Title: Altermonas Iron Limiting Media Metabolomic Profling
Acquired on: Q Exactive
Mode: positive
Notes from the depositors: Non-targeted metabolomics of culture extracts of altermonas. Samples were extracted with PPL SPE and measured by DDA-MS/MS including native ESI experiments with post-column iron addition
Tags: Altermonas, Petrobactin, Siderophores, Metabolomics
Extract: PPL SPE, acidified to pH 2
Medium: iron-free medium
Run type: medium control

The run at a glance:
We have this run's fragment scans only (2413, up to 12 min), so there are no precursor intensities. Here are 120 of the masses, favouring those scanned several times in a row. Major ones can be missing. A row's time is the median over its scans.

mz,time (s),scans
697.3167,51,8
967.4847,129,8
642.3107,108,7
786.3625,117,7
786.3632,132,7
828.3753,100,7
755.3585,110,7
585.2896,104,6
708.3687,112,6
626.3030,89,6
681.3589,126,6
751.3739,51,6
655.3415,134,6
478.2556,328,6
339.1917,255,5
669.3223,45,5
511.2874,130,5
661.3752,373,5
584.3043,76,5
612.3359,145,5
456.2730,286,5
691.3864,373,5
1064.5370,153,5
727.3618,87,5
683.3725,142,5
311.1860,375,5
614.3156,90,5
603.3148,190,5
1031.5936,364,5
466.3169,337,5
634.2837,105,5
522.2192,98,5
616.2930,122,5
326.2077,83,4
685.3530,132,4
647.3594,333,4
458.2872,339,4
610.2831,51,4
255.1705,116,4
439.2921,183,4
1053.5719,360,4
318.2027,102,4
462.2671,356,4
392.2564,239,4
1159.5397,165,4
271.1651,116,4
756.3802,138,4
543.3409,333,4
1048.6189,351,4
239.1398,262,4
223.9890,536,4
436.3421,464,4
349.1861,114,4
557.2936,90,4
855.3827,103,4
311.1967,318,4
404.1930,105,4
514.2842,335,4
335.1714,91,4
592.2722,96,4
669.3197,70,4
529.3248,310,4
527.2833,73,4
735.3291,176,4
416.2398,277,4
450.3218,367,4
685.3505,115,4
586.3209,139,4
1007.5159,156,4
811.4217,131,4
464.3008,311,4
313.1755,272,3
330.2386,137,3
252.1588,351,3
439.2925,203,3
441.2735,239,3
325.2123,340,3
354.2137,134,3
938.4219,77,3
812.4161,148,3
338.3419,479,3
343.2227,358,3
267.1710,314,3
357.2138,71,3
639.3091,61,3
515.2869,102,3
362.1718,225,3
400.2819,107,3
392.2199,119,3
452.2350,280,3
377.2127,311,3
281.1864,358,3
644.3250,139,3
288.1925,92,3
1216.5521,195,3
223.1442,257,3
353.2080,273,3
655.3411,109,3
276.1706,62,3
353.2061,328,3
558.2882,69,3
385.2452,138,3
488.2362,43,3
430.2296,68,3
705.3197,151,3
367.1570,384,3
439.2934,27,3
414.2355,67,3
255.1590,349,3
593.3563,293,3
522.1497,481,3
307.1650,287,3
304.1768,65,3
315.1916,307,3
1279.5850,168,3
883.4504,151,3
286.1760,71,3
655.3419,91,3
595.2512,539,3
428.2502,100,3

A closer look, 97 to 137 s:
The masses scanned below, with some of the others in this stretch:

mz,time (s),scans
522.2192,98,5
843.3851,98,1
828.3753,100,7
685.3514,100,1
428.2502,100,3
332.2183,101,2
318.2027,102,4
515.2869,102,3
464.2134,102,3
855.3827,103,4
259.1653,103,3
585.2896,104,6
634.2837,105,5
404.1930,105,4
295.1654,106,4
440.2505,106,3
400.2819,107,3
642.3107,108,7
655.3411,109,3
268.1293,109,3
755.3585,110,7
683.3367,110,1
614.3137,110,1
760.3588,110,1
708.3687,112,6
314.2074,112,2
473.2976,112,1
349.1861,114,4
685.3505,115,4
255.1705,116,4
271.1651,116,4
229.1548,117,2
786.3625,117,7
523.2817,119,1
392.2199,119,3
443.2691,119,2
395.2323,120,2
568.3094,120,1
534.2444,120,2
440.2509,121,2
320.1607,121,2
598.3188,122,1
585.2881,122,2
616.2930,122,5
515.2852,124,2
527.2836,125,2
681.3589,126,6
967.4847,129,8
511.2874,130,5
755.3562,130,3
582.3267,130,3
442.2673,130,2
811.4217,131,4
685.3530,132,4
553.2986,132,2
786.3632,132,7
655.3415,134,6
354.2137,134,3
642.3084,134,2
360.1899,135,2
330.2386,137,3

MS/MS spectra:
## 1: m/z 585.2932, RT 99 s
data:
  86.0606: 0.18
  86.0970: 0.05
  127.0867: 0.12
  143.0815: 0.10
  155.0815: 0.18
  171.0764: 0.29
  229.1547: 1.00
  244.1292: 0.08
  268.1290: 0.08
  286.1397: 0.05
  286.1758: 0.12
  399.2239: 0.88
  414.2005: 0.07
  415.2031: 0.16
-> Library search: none. Formula: undetermined. Low-mass fragments fit 171.0764 C7H11N2O3+, 143.0815 C6H11N2O2+, 86.0970 C5H12N+, 86.0606 C4H8NO+.

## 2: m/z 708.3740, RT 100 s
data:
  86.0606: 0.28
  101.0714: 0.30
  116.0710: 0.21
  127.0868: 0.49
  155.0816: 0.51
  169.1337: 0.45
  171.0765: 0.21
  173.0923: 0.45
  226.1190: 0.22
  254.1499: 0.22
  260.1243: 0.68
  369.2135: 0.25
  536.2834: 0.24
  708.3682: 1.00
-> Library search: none. Formula: undetermined. Low-mass fragments fit 171.0765 C7H11N2O3+, 127.0868 C6H11N2O+, 116.0710 C5H10NO2+, 101.0714 C4H9N2O+, 86.0606 C4H8NO+.

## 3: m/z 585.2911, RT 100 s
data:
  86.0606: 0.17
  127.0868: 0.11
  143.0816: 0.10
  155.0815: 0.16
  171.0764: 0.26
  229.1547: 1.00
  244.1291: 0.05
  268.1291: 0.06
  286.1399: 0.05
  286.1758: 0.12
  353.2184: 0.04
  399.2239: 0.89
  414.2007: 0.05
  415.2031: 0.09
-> C25H41N6O10+; most likely C25H40N6O10 as [M+H]+. No structure assigned. This scan alone may not settle the call. Estimated probability 0.70.
Peak formulas, by exact mass: 86.0606 C4H8NO+; 127.0868 C6H11N2O+; 143.0816 C6H11N2O2+; 155.0815 C7H11N2O2+; 171.0764 C7H11N2O3+; 229.1547 C11H21N2O3+; 244.1291 C10H18N3O4+; 268.1291 C12H18N3O4+; 286.1399 C12H20N3O5+; 286.1758 C13H24N3O4+; 415.2031 C14H31N4O10+

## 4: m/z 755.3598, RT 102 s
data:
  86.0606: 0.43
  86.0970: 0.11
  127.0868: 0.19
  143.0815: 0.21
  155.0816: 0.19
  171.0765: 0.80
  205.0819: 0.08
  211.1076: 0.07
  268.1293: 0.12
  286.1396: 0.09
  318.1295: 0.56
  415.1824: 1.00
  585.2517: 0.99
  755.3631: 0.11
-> Ion formula probably C32H51N8O13+. Estimated probability 0.68.
Peak formulas, by exact mass: 86.0606 C4H8NO+; 86.0970 C5H12N+; 127.0868 C6H11N2O+; 143.0815 C6H11N2O2+; 155.0816 C7H11N2O2+; 171.0765 C7H11N2O3+; 205.0819 C7H13N2O5+; 211.1076 C10H15N2O3+; 755.3631 C32H51N8O13+ (precursor)

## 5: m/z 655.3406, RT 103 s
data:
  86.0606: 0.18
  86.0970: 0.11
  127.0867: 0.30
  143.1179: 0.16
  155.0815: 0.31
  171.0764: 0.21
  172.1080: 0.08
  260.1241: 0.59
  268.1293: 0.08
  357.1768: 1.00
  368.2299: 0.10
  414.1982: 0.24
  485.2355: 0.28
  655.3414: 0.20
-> Ion formula probably C28H47N8O10+. Estimated probability 0.58.
Peak formulas, by exact mass: 86.0606 C4H8NO+; 86.0970 C5H12N+; 127.0867 C6H11N2O+; 143.1179 C7H15N2O+; 155.0815 C7H11N2O2+; 171.0764 C7H11N2O3+; 172.1080 C7H14N3O2+; 414.1982 C17H28N5O7+; 485.2355 C20H33N6O8+; 655.3414 C28H47N8O10+ (precursor)

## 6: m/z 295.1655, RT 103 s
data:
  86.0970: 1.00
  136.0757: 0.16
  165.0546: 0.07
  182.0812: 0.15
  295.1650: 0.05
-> [M+H]+ of C15H22N2O4; a weak lead is H-Leu-Tyr-OH, CC(C)CC(N)C(=O)NC(Cc1ccc(O)cc1)C(=O)O or something close to it. Estimated probability 0.65. Likely class: Carboxylic acids and derivatives.
Peak formulas, by exact mass: 86.0970 C5H12N+; 136.0757 C8H10NO+; 165.0546 C9H9O3+; 182.0812 C9H12NO3+; 295.1650 C15H23N2O4+ (precursor)

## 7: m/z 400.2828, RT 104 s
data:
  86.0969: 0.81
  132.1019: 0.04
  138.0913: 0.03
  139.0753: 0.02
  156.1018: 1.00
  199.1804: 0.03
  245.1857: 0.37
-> C20H38N3O5+; most likely C20H37N3O5 as [M+H]+. No structure assigned. Estimated probability 0.87. Likely class: Carboxylic acids and derivatives.
Peak formulas, by exact mass: 86.0969 C5H12N+; 132.1019 C6H14NO2+; 156.1018 C8H14NO2+; 245.1857 C12H25N2O3+
Ranked candidates for C20H37N3O5 [M+H]+: CCCCC(NC(=O)C(CC(C)C)NC(=O)C(CC(C)C)NC(C)=O)C(=O)O 0.26; other 0.74

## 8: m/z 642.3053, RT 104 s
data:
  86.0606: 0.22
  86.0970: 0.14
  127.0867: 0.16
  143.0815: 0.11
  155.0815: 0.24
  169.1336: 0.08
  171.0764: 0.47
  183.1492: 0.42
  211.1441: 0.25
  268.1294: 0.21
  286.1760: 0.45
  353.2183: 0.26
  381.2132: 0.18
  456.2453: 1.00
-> C27H44N7O11+; most likely C27H43N7O11 as [M+H]+. No structure assigned. Estimated probability 0.93. Likely class: Polypeptides.
Peak formulas, by exact mass: 86.0606 C4H8NO+; 86.0970 C5H12N+; 127.0867 C6H11N2O+; 143.0815 C6H11N2O2+; 155.0815 C7H11N2O2+; 169.1336 C9H17N2O+; 171.0764 C7H11N2O3+; 183.1492 C10H19N2O+; 211.1441 C11H19N2O2+

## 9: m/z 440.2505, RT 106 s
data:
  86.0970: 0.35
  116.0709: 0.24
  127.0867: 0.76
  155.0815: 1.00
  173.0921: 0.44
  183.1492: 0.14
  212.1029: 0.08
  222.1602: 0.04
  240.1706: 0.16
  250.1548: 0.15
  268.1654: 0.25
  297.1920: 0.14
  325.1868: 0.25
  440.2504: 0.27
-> [M+H]+ of C20H33N5O6; a weak lead is CC(C)CC(NC(=O)C1CCCN1C(=O)CN)C(=O)NCC(=O)N1CCCC1C(=O)O or something close to it. Estimated probability 0.56.
Peak formulas, by exact mass: 86.0970 C5H12N+; 116.0709 C5H10NO2+; 127.0867 C6H11N2O+; 155.0815 C7H11N2O2+; 173.0921 C7H13N2O3+; 183.1492 C10H19N2O+; 212.1029 C9H14N3O3+; 240.1706 C12H22N3O2+; 250.1548 C13H20N3O2+; 268.1654 C13H22N3O3+; 297.1920 C14H25N4O3+; 325.1868 C15H25N4O4+; 440.2504 C20H34N5O6+ (precursor)

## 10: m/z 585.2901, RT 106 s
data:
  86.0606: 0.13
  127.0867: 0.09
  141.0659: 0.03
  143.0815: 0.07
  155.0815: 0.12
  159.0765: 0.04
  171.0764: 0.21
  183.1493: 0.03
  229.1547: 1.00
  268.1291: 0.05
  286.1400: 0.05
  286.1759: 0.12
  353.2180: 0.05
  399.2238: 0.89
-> C25H41N6O10+; most likely C25H40N6O10 as [M+H]+. No structure assigned. Estimated probability 0.76. Likely class: Carboxylic acids and derivatives.
Peak formulas, by exact mass: 86.0606 C4H8NO+; 127.0867 C6H11N2O+; 143.0815 C6H11N2O2+; 155.0815 C7H11N2O2+; 171.0764 C7H11N2O3+; 229.1547 C11H21N2O3+; 268.1291 C12H18N3O4+; 286.1400 C12H20N3O5+; 286.1759 C13H24N3O4+

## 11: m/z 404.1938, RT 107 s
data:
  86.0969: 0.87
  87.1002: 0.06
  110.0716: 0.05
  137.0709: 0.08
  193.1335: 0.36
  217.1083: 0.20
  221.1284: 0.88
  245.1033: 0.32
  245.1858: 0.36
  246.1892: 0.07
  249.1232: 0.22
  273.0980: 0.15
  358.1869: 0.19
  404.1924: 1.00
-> C19H26N5O5+; most likely C19H25N5O5 as [M+H]+. No structure assigned. Estimated probability 0.72. Likely class: Carboxylic acids and derivatives.
Peak formulas, by exact mass: 86.0969 C5H12N+; 110.0716 C5H8N3+; 137.0709 C7H9N2O+; 193.1335 C11H17N2O+; 221.1284 C12H17N2O2+; 245.1033 C12H13N4O2+; 249.1232 C13H17N2O3+; 273.0980 C13H13N4O3+; 358.1869 C18H24N5O3+ (loss of CH2O2); 404.1924 C19H26N5O5+ (precursor)

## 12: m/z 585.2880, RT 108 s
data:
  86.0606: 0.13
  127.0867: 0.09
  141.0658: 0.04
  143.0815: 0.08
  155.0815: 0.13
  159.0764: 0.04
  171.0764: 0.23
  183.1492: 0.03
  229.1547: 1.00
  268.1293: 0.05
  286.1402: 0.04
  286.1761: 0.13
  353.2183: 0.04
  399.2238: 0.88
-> C25H41N6O10+; most likely C25H40N6O10 as [M+H]+. No structure assigned. Estimated probability 0.76. Likely class: Carboxylic acids and derivatives.
Peak formulas, by exact mass: 86.0606 C4H8NO+; 127.0867 C6H11N2O+; 143.0815 C6H11N2O2+; 155.0815 C7H11N2O2+; 171.0764 C7H11N2O3+; 229.1547 C11H21N2O3+; 268.1293 C12H18N3O4+; 286.1402 C12H20N3O5+; 286.1761 C13H24N3O4+

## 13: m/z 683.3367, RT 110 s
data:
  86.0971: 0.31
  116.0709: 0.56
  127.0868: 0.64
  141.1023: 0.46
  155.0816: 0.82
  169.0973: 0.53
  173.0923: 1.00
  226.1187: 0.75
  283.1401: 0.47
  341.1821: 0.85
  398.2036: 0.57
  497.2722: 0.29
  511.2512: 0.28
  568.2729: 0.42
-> C29H47N8O11+; most likely C29H46N8O11 as [M+H]+. No structure assigned. Estimated probability 0.93.
Peak formulas, by exact mass: 86.0971 C5H12N+; 116.0709 C5H10NO2+; 127.0868 C6H11N2O+; 141.1023 C7H13N2O+; 155.0816 C7H11N2O2+; 169.0973 C8H13N2O2+; 173.0923 C7H13N2O3+; 226.1187 C10H16N3O3+

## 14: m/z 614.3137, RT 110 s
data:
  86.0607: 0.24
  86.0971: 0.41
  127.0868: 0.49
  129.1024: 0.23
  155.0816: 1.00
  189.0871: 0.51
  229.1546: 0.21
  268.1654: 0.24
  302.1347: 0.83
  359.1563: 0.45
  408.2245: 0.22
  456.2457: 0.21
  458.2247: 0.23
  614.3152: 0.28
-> C26H44N7O10+; most likely C26H43N7O10 as [M+H]+. No structure assigned. Estimated probability 0.87. Likely class: Polypeptides. This scan alone may not settle the call.
Peak formulas, by exact mass: 86.0607 C4H8NO+; 86.0971 C5H12N+; 127.0868 C6H11N2O+; 129.1024 C6H13N2O+; 155.0816 C7H11N2O2+; 189.0871 C7H13N2O4+; 229.1546 C11H21N2O3+; 268.1654 C13H22N3O3+; 359.1563 C14H23N4O7+; 456.2457 C20H34N5O7+; 458.2247 C19H32N5O8+; 614.3152 C26H44N7O10+ (precursor)

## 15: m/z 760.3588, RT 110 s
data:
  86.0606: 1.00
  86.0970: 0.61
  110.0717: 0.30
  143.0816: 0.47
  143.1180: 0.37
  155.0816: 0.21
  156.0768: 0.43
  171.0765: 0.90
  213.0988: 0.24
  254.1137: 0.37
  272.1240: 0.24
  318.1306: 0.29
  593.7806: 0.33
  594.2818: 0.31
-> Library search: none. Formula: undetermined. Low-mass fragments fit 171.0765 C7H11N2O3+, 143.0816 C6H11N2O2+, 86.0970 C5H12N+, 86.0606 C4H8NO+. Possible markers: 86.0970 (leucine or isoleucine immonium).

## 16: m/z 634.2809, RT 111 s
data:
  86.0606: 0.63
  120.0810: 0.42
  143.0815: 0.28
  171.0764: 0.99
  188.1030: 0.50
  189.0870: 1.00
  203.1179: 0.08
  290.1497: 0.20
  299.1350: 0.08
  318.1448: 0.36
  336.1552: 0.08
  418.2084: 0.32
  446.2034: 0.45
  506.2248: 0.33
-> C28H40N7O10+; most likely C28H39N7O10 as [M+H]+. No structure assigned. Estimated probability 0.96.
Peak formulas, by exact mass: 86.0606 C4H8NO+; 120.0810 C8H10N+; 143.0815 C6H11N2O2+; 171.0764 C7H11N2O3+; 188.1030 C7H14N3O3+; 189.0870 C7H13N2O4+; 203.1179 C12H15N2O+; 290.1497 C15H20N3O3+; 506.2248 C23H32N5O8+

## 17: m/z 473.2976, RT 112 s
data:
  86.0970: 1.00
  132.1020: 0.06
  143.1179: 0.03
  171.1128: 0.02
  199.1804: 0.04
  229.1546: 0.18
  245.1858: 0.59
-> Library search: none. Candidate ion formulas, none certain: C22H41N4O7+ 0.09. Low-mass fragments fit 86.0970 C5H12N+. Possible markers: 86.0970 (leucine or isoleucine immonium).

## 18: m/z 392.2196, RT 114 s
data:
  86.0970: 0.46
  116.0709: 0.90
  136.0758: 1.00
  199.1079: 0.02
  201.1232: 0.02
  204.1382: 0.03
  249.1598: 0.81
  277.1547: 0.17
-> C20H30N3O5+; most likely C20H29N3O5 as [M+H]+. No structure assigned. Estimated probability 0.96. Likely class: Carboxylic acids and derivatives.
Peak formulas, by exact mass: 86.0970 C5H12N+; 116.0709 C5H10NO2+; 136.0758 C8H10NO+; 249.1598 C14H21N2O2+; 277.1547 C15H21N2O3+
Ranked candidates for C20H29N3O5 [M+H]+: Leu-Tyr-Pro, CC(C)CC(N)C(=O)NC(Cc1ccc(O)cc1)C(=O)N1CCCC1C(=O)O 0.20; Ile-Tyr-Pro, CCC(C)C(N)C(=O)NC(Cc1ccc(O)cc1)C(=O)N1CCCC1C(=O)O 0.11; other 0.69

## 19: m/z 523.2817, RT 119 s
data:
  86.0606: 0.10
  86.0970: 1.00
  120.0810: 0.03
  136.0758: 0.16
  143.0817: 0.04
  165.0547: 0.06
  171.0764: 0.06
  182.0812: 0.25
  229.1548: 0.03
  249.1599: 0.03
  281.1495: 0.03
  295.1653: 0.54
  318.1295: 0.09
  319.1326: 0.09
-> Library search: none. Formula: undetermined. Low-mass fragments fit 171.0764 C7H11N2O3+, 86.0970 C5H12N+, 86.0606 C4H8NO+. Possible markers: 86.0970 (leucine or isoleucine immonium).

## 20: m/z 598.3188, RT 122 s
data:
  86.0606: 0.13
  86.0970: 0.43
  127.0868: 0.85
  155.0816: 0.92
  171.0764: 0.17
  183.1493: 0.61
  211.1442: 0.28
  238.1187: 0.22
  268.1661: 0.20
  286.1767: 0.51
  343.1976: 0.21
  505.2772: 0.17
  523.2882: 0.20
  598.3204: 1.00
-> C26H44N7O9+; most likely C26H43N7O9 as [M+H]+. No structure assigned. Estimated probability 0.93.
Peak formulas, by exact mass: 86.0606 C4H8NO+; 86.0970 C5H12N+; 127.0868 C6H11N2O+; 155.0816 C7H11N2O2+; 171.0764 C7H11N2O3+; 183.1493 C10H19N2O+; 211.1442 C11H19N2O2+; 238.1187 C11H16N3O3+; 268.1661 C13H22N3O3+; 505.2772 C24H37N6O6+ (loss of C2H7NO3); 523.2882 C24H39N6O7+ (loss of C2H5NO2); 598.3204 C26H44N7O9+ (precursor)

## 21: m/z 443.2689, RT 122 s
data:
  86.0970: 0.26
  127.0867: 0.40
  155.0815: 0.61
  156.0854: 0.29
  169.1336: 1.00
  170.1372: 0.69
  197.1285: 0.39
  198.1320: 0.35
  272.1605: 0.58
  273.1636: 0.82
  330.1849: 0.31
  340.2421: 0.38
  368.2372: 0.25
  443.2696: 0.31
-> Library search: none. Formula: undetermined. Mass differences fit C2H5NO2 to 368.2372. Low-mass fragments fit 86.0970 C5H12N+. Possible markers: 86.0970 (leucine or isoleucine immonium).

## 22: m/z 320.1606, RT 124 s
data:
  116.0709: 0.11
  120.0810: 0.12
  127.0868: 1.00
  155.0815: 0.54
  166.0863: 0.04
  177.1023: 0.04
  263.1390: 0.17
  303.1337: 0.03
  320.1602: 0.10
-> [M+H]+ of C16H21N3O4; probably Gly-Pro-Phe, NCC(=O)N1CCCC1C(=O)NC(Cc1ccccc1)C(=O)O or a near isomer. Estimated probability 0.74. Likely class: Polypeptides.
Peak formulas, by exact mass: 116.0709 C5H10NO2+; 120.0810 C8H10N+; 127.0868 C6H11N2O+; 155.0815 C7H11N2O2+; 177.1023 C10H13N2O+; 263.1390 C14H19N2O3+ (loss of C2H3NO); 320.1602 C16H22N3O4+ (precursor)

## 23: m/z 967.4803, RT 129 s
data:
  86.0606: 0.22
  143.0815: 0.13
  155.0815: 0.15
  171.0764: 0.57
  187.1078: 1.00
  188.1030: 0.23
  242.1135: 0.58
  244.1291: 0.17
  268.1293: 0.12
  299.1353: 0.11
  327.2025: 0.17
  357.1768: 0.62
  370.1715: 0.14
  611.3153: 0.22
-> C41H67N12O15+; most likely C41H66N12O15 as [M+H]+. No structure assigned. Estimated probability 0.75.
Peak formulas, by exact mass: 86.0606 C4H8NO+; 143.0815 C6H11N2O2+; 155.0815 C7H11N2O2+; 171.0764 C7H11N2O3+; 187.1078 C8H15N2O3+; 188.1030 C7H14N3O3+; 242.1135 C10H16N3O4+; 244.1291 C10H18N3O4+

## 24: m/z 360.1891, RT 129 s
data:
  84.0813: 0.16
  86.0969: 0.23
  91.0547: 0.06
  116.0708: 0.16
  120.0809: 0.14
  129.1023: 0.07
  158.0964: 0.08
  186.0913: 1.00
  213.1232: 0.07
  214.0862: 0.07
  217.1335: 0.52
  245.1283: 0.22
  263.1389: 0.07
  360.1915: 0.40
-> Ion formula probably C19H26N3O4+. Estimated probability 0.51.
Peak formulas, by exact mass: 84.0813 C5H10N+; 86.0969 C5H12N+; 91.0547 C7H7+; 116.0708 C5H10NO2+; 120.0809 C8H10N+; 129.1023 C6H13N2O+; 158.0964 C11H12N+; 186.0913 C12H12NO+; 213.1232 C10H17N2O3+; 214.0862 C13H12NO2+; 217.1335 C13H17N2O+; 245.1283 C14H17N2O2+; 263.1389 C14H19N2O3+ (loss of C5H7NO); 360.1915 C19H26N3O4+ (precursor)

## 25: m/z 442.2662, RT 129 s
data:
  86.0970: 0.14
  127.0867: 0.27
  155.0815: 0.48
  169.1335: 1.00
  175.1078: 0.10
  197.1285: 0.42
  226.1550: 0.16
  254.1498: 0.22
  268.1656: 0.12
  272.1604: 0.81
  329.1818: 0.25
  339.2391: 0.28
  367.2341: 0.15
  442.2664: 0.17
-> [M+H]+ of C20H35N5O6; a weak lead is CCC(C)C(N)C(=O)N1CCCC1C(=O)NCC(=O)NC(C(=O)NCC(=O)O)C(C)C or something close to it. Estimated probability 0.51. Likely class: Polypeptides.
Peak formulas, by exact mass: 86.0970 C5H12N+; 127.0867 C6H11N2O+; 155.0815 C7H11N2O2+; 169.1335 C9H17N2O+; 175.1078 C7H15N2O3+; 197.1285 C10H17N2O2+; 226.1550 C11H20N3O2+; 254.1498 C12H20N3O3+; 268.1656 C13H22N3O3+; 272.1604 C12H22N3O4+; 329.1818 C14H25N4O5+; 339.2391 C17H31N4O3+; 367.2341 C18H31N4O4+ (loss of C2H5NO2); 442.2664 C20H36N5O6+ (precursor)

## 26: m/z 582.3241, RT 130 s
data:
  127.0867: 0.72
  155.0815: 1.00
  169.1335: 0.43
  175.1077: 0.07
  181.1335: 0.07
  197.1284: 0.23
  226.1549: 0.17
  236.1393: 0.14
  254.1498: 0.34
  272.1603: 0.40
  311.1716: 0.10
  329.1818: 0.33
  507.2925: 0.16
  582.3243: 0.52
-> C26H44N7O8+; most likely C26H43N7O8 as [M+H]+. No structure assigned. This scan alone may not settle the call. Estimated probability 0.88.
Peak formulas, by exact mass: 127.0867 C6H11N2O+; 155.0815 C7H11N2O2+; 169.1335 C9H17N2O+; 175.1077 C7H15N2O3+; 181.1335 C10H17N2O+; 197.1284 C10H17N2O2+; 226.1549 C11H20N3O2+; 236.1393 C12H18N3O2+; 254.1498 C12H20N3O3+; 272.1603 C12H22N3O4+; 329.1818 C14H25N4O5+; 507.2925 C24H39N6O6+ (loss of C2H5NO2); 582.3243 C26H44N7O8+ (precursor)
Ranked candidates for C26H43N7O8 [M+H]+: CC(C)C(NC(=O)C1CCCN1C(=O)CN)C(=O)NCC(=O)N1CCCC1C(=O)NC(C(=O)NCC(=O)O)C(C)C (in silico) 0.15; other 0.85

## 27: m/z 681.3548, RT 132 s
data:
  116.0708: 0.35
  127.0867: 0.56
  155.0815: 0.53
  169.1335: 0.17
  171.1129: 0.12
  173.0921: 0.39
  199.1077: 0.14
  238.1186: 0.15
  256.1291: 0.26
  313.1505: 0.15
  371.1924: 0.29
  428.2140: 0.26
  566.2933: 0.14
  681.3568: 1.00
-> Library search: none. Formula: undetermined. Low-mass fragments fit 173.0921 C7H13N2O3+, 116.0708 C5H10NO2+.

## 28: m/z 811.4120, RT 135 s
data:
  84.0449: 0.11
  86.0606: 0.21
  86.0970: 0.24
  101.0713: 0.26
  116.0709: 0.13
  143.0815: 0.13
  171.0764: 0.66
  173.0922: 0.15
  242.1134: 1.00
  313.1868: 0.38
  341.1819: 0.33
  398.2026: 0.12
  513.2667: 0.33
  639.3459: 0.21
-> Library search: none. Formula: undetermined. Low-mass fragments fit 173.0922 C7H13N2O3+, 171.0764 C7H11N2O3+, 143.0815 C6H11N2O2+, 116.0709 C5H10NO2+, 101.0713 C4H9N2O+, 86.0970 C5H12N+, 86.0606 C4H8NO+, 84.0449 C4H6NO+. Possible markers: 86.0970 (leucine or isoleucine immonium).

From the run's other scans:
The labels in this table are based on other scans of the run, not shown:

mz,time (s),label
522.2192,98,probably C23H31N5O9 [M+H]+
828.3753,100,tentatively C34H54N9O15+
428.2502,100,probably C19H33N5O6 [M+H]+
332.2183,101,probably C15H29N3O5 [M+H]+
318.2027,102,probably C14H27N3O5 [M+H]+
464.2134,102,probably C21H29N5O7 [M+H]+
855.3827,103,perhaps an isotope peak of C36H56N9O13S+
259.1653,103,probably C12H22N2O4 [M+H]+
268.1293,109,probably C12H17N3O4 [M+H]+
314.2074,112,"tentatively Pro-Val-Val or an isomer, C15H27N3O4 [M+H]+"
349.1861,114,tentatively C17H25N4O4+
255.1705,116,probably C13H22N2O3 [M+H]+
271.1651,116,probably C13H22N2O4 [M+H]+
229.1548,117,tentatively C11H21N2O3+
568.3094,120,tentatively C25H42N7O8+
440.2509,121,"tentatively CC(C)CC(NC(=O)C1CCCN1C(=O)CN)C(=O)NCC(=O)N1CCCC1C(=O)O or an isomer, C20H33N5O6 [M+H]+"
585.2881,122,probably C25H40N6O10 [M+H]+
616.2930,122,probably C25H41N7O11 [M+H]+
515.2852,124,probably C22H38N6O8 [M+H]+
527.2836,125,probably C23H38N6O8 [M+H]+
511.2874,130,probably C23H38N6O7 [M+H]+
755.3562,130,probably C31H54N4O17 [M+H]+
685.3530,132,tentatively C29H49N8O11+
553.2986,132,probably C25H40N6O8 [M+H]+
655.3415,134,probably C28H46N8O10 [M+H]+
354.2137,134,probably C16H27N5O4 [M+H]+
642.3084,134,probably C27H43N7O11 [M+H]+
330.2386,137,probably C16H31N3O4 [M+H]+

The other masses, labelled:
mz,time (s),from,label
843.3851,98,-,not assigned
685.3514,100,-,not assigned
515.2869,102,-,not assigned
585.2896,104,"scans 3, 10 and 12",probably C25H40N6O10 [M+H]+
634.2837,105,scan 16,probably C28H39N7O10 [M+H]+
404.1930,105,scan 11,probably C19H25N5O5 [M+H]+
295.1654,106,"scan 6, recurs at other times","tentatively H-Leu-Tyr-OH or an isomer, C15H22N2O4 [M+H]+ (perhaps background, or a peak's tail)"
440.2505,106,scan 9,"tentatively CC(C)CC(NC(=O)C1CCCN1C(=O)CN)C(=O)NCC(=O)N1CCCC1C(=O)O or an isomer, C20H33N5O6 [M+H]+"
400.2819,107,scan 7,probably C20H37N3O5 [M+H]+
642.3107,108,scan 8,probably C27H43N7O11 [M+H]+
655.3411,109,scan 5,tentatively C28H47N8O10+
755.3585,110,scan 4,tentatively C32H51N8O13+
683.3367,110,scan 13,probably C29H46N8O11 [M+H]+
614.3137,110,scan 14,probably C26H43N7O10 [M+H]+
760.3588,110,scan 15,not assigned
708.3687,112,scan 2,not assigned
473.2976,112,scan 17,not assigned
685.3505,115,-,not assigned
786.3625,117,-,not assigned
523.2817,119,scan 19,not assigned
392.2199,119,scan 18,probably C20H29N3O5 [M+H]+
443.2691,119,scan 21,not assigned
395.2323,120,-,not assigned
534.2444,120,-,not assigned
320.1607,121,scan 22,"likely Gly-Pro-Phe or an isomer, C16H21N3O4 [M+H]+"
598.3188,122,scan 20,probably C26H43N7O9 [M+H]+
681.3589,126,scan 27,not assigned
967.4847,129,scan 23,probably C41H66N12O15 [M+H]+
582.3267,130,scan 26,probably C26H43N7O8 [M+H]+
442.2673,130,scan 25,"tentatively CCC(C)C(N)C(=O)N1CCCC1C(=O)NCC(=O)NC(C(=O)NCC(=O)O)C(C)C or an isomer, C20H35N5O6 [M+H]+"
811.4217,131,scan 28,not assigned
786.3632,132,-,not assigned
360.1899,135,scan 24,tentatively C19H26N3O4+